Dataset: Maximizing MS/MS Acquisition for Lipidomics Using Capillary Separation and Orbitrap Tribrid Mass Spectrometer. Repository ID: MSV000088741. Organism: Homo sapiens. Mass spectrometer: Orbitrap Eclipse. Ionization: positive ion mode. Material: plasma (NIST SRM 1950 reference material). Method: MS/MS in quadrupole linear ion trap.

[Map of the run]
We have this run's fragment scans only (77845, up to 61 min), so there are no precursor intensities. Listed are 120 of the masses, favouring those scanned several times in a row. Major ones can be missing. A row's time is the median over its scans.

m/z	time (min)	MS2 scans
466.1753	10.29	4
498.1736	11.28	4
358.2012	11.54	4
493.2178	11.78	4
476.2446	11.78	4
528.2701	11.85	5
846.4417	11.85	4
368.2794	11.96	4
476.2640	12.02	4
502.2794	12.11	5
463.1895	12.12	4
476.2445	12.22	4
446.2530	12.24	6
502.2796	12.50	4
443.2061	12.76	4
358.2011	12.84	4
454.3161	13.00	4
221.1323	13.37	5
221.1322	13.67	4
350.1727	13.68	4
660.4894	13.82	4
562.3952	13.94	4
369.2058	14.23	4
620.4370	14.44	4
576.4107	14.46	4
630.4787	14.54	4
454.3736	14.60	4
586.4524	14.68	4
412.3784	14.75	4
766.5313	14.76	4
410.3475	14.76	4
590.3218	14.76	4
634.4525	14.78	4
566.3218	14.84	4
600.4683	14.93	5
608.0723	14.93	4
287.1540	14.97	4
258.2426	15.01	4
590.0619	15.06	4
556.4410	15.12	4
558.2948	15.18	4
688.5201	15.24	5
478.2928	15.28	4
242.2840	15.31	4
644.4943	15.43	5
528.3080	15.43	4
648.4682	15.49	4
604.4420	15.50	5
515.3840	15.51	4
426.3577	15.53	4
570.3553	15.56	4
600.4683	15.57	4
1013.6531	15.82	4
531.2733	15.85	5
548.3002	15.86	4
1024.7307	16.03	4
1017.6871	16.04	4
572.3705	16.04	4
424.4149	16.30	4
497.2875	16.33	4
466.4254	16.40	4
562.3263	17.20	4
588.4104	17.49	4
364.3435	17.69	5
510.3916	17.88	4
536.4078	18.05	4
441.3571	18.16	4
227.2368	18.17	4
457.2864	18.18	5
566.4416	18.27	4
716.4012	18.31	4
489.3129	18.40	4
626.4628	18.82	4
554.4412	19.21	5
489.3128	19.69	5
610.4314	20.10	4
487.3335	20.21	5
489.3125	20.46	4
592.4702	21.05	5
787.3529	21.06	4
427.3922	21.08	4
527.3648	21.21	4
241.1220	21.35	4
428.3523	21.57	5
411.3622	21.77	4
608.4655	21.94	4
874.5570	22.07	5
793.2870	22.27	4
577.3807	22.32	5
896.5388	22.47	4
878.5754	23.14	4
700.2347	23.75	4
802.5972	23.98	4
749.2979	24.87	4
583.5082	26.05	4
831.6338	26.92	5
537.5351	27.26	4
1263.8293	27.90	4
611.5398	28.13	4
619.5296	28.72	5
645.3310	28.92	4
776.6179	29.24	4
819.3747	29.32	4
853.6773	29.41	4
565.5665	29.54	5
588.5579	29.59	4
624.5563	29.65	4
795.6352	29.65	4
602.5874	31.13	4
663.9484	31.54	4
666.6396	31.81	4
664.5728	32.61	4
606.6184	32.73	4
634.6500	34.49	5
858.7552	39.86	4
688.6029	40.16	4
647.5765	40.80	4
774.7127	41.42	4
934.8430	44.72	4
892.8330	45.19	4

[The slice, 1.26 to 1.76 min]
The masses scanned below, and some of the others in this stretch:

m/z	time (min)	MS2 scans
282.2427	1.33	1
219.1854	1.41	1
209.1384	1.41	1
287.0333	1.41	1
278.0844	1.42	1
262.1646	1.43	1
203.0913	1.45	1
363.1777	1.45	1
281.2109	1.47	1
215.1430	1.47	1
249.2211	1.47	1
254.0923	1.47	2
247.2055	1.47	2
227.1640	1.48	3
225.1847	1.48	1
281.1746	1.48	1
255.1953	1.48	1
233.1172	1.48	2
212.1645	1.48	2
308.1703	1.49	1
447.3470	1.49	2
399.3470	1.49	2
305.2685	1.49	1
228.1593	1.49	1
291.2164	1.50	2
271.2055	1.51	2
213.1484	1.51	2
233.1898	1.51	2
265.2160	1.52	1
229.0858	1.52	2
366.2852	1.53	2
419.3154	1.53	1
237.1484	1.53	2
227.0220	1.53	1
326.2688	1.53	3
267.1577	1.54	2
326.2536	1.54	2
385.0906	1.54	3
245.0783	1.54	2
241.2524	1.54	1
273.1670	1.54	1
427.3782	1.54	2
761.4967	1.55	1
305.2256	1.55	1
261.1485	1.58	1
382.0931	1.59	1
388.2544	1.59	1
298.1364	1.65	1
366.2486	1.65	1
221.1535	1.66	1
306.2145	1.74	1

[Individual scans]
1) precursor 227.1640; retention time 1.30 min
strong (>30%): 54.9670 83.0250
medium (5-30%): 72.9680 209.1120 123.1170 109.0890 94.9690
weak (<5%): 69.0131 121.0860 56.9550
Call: Ion formula probably C13H23O3+. Another ion of the same compound would help confirm this. Some main peaks are unassigned, so the spectrum may be mixed.

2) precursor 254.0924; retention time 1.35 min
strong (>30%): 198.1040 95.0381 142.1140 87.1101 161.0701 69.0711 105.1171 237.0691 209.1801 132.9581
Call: No formula scored well. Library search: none.

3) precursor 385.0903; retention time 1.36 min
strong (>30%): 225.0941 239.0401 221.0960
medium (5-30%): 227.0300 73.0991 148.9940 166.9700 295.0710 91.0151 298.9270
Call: Likely siloxane background ion. This scan alone may not settle the call.

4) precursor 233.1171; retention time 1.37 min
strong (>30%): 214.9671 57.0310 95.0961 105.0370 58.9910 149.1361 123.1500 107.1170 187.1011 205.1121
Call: Ion formula probably C14H17O3+. Another ion of the same compound would help confirm this. Some main peaks are unassigned, so the spectrum may be mixed.

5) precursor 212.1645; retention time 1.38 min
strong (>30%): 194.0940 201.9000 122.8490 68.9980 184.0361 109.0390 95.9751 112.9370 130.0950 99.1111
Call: Ion formula probably C12H22NO2+.

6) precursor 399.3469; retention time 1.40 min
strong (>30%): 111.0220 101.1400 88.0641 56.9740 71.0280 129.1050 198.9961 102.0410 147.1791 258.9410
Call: Ion formula probably C24H47O4+. Some main peaks are unassigned, so the spectrum may be mixed.

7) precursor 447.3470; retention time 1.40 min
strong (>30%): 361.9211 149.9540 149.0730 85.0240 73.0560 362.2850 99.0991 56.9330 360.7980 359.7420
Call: Ion formula probably C28H47O4+. Some main peaks are unassigned, so the spectrum may be mixed.

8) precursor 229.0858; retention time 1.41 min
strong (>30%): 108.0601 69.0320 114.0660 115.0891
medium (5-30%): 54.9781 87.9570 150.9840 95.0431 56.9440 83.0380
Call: No formula scored well. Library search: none.

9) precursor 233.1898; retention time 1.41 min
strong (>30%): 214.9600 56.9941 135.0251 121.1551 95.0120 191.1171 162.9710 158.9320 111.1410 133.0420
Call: Ion formula probably C16H25O+. Some main peaks are unassigned, so the spectrum may be mixed.

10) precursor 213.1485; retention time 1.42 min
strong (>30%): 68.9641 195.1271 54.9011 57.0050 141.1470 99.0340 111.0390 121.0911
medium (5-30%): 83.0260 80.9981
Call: Ion formula probably C12H21O3+. This spectrum alone may not be enough to confirm it. Some main peaks are unassigned, so the spectrum may be mixed.

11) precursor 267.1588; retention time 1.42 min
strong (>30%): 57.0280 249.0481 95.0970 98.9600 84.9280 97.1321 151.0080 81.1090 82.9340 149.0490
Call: Ion formula probably C15H23O4+. Some main peaks are unassigned, so the spectrum may be mixed.

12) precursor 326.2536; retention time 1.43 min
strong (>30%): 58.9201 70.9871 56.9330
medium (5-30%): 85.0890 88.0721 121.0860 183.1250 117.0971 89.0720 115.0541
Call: No formula scored well. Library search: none.

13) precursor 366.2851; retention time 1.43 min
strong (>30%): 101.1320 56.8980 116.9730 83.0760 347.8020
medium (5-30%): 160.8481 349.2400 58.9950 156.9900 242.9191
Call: Ion formula probably C18H40NO6+. Some main peaks are unassigned, so the spectrum may be mixed.

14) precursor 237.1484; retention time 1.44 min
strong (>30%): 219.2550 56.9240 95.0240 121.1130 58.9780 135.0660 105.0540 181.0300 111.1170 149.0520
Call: Ion formula probably C14H21O3+. Some main peaks are unassigned, so the spectrum may be mixed.

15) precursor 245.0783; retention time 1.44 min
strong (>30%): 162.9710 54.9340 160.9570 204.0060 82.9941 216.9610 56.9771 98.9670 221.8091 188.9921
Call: Ion formula probably C12H14NaO4+. This scan alone may not settle the call. Some main peaks are unassigned, so the spectrum may be mixed.

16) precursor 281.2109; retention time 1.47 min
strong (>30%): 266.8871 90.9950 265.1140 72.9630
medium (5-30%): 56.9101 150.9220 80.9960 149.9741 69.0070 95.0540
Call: Ion formula probably C17H29O3+. Some main peaks are unassigned, so the spectrum may be mixed.

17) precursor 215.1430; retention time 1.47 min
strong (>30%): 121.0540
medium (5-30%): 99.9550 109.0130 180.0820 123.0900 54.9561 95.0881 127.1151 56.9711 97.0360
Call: No formula scored well. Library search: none.

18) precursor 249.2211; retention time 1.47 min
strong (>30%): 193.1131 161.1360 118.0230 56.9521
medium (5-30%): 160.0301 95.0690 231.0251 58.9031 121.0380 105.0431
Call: No formula scored well. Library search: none.

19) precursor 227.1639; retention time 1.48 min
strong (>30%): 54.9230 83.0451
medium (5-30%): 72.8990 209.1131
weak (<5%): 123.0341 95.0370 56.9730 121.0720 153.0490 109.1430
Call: The ion is C13H23O3+. This scan alone may not settle the call. Some main peaks are unassigned, so the spectrum may be mixed.

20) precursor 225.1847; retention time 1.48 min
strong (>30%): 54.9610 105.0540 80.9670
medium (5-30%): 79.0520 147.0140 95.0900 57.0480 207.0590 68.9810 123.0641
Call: The ion is C14H25O2+. This scan alone may not settle the call.

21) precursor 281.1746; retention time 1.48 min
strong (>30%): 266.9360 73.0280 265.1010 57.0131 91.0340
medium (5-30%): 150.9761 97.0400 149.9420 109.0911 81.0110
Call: Ion formula probably C16H25O4+. Some main peaks are unassigned, so the spectrum may be mixed.

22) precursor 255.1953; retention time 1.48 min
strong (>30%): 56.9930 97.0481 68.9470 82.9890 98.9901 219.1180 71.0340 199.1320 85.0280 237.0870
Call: Ion formula probably C15H27O3+. Some main peaks are unassigned, so the spectrum may be mixed.

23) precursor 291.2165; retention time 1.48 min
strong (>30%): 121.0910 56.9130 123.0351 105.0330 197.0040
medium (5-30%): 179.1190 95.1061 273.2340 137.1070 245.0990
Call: No formula scored well. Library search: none.

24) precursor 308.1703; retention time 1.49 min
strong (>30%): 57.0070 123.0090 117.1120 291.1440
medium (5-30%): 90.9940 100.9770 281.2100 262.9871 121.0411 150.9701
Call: Precursor loses NH3 to 291.1440. No formula scored well. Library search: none.

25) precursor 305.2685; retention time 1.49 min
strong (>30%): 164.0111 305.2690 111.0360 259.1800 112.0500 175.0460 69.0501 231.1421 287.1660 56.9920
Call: No formula scored well. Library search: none.

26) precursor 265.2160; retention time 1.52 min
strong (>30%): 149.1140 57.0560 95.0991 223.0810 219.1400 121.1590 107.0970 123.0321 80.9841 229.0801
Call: No formula scored well. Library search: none.

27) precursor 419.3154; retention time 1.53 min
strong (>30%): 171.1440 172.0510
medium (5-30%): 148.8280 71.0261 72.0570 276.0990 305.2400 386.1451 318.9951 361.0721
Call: Ion formula probably C26H43O4+. Some main peaks are unassigned, so the spectrum may be mixed.

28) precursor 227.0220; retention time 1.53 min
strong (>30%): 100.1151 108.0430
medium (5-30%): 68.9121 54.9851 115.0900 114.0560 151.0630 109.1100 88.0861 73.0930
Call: No formula scored well. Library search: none.

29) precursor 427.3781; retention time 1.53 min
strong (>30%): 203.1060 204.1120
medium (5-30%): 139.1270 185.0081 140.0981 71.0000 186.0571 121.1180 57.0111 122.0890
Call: Ion formula probably C26H51O4+. Some main peaks are unassigned, so the spectrum may be mixed.

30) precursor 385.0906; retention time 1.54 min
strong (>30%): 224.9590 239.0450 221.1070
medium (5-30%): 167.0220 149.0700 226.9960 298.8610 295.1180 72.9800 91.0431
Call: Likely siloxane background ion. This scan alone may not settle the call.

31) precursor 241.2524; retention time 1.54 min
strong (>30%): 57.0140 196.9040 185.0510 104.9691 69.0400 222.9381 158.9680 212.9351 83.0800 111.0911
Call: No formula scored well. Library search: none.

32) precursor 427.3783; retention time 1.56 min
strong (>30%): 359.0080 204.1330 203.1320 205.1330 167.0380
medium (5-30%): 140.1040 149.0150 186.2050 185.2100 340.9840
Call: The ion is C26H51O4+. This scan alone may not settle the call. Some main peaks are unassigned, so the spectrum may be mixed.

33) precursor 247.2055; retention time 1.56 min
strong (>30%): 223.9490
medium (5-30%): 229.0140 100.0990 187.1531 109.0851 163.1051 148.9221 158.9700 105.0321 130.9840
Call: No formula scored well. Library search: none.

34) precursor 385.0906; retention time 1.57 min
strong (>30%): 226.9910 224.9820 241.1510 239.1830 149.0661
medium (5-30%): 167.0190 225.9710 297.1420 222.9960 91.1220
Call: Likely siloxane background ion. This scan alone may not settle the call.

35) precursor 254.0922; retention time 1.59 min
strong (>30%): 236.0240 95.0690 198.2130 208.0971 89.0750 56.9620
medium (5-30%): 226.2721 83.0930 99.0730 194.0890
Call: No formula scored well. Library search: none.

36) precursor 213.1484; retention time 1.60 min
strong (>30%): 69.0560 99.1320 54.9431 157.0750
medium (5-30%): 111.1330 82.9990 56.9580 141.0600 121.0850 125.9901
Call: No formula scored well. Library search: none.

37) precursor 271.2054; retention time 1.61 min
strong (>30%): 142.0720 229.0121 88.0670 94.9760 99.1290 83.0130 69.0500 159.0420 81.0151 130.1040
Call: No formula scored well. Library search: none.

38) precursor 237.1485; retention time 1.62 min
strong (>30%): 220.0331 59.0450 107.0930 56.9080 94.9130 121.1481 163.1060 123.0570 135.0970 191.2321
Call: Ion formula probably C14H21O3+. This scan alone may not settle the call. Some main peaks are unassigned, so the spectrum may be mixed.

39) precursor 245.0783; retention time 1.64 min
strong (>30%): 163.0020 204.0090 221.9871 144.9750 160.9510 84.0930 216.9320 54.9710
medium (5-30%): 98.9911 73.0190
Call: Ion formula probably C12H14NaO4+. Some main peaks are unassigned, so the spectrum may be mixed.

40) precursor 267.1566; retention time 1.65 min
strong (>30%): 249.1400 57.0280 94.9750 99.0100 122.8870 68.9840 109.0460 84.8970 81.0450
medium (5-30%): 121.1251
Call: No formula scored well. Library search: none.

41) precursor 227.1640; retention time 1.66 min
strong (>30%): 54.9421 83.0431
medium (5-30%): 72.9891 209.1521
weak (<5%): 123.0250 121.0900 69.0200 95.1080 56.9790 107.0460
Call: The ion is C13H23O3+. This scan alone may not settle the call. Some main peaks are unassigned, so the spectrum may be mixed.

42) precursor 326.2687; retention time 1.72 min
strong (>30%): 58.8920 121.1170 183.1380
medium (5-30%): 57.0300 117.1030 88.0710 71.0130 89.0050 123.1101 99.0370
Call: Ion formula probably C19H36NO3+. Some main peaks are unassigned, so the spectrum may be mixed.

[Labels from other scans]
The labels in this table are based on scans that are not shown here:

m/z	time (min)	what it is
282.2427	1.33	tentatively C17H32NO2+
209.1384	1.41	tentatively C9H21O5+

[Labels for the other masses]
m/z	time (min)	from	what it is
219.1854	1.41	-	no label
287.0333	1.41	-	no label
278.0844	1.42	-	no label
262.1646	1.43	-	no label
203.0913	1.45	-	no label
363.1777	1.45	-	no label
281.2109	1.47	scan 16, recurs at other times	tentatively C17H29O3+ (the spectrum may be mixed) (perhaps background, or a peak's tail)
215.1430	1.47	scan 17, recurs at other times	no label (perhaps background, or a peak's tail)
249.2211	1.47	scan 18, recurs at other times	no label (perhaps background, or a peak's tail)
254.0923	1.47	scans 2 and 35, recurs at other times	no label (perhaps background, or a peak's tail)
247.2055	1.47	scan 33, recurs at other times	no label (perhaps background, or a peak's tail)
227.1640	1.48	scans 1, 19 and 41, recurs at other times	tentatively C13H23O3+ (the spectrum may be mixed) (perhaps background, or a peak's tail)
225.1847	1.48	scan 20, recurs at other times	probably C14H25O2+ (perhaps background, or a peak's tail)
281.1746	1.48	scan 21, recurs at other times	tentatively C16H25O4+ (the spectrum may be mixed) (perhaps background, or a peak's tail)
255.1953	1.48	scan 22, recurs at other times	tentatively C15H27O3+ (the spectrum may be mixed) (perhaps background, or a peak's tail)
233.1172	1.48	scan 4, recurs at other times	tentatively C14H17O3+ (the spectrum may be mixed) (perhaps background, or a peak's tail)
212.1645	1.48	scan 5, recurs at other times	tentatively C12H22NO2+ (perhaps background, or a peak's tail)
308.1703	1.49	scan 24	no label
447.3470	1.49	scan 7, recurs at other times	tentatively C28H47O4+ (the spectrum may be mixed) (perhaps background, or a peak's tail)
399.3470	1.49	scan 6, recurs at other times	tentatively C24H47O4+ (the spectrum may be mixed) (perhaps background, or a peak's tail)
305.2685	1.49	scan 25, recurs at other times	no label (perhaps background, or a peak's tail)
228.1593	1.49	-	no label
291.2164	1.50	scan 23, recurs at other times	no label (perhaps background, or a peak's tail)
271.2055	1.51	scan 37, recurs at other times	no label (perhaps background, or a peak's tail)
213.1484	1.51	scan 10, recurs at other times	tentatively C12H21O3+ (the spectrum may be mixed) (perhaps background, or a peak's tail)
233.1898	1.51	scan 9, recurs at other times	tentatively C16H25O+ (the spectrum may be mixed) (perhaps background, or a peak's tail)
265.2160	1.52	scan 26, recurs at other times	no label (perhaps background, or a peak's tail)
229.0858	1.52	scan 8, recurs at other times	no label (perhaps background, or a peak's tail)
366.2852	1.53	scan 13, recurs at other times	tentatively C18H40NO6+ (the spectrum may be mixed) (perhaps background, or a peak's tail)
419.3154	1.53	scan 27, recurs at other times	tentatively C26H43O4+ (the spectrum may be mixed) (perhaps background, or a peak's tail)
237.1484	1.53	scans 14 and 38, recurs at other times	tentatively C14H21O3+ (the spectrum may be mixed) (perhaps background, or a peak's tail)
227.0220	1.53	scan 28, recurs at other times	no label (perhaps background, or a peak's tail)
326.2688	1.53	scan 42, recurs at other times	tentatively C19H36NO3+ (the spectrum may be mixed) (perhaps background, or a peak's tail)
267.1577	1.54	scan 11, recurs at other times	tentatively C15H23O4+ (the spectrum may be mixed) (perhaps background, or a peak's tail)
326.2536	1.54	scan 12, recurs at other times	no label (perhaps background, or a peak's tail)
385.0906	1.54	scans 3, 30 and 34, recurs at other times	probably a siloxane background ion (perhaps background, or a peak's tail)
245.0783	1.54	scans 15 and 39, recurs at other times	tentatively C12H14NaO4+ (the spectrum may be mixed) (perhaps background, or a peak's tail)
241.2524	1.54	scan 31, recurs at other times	no label (perhaps background, or a peak's tail)
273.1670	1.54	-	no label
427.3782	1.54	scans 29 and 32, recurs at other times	tentatively C26H51O4+ (the spectrum may be mixed) (perhaps background, or a peak's tail)
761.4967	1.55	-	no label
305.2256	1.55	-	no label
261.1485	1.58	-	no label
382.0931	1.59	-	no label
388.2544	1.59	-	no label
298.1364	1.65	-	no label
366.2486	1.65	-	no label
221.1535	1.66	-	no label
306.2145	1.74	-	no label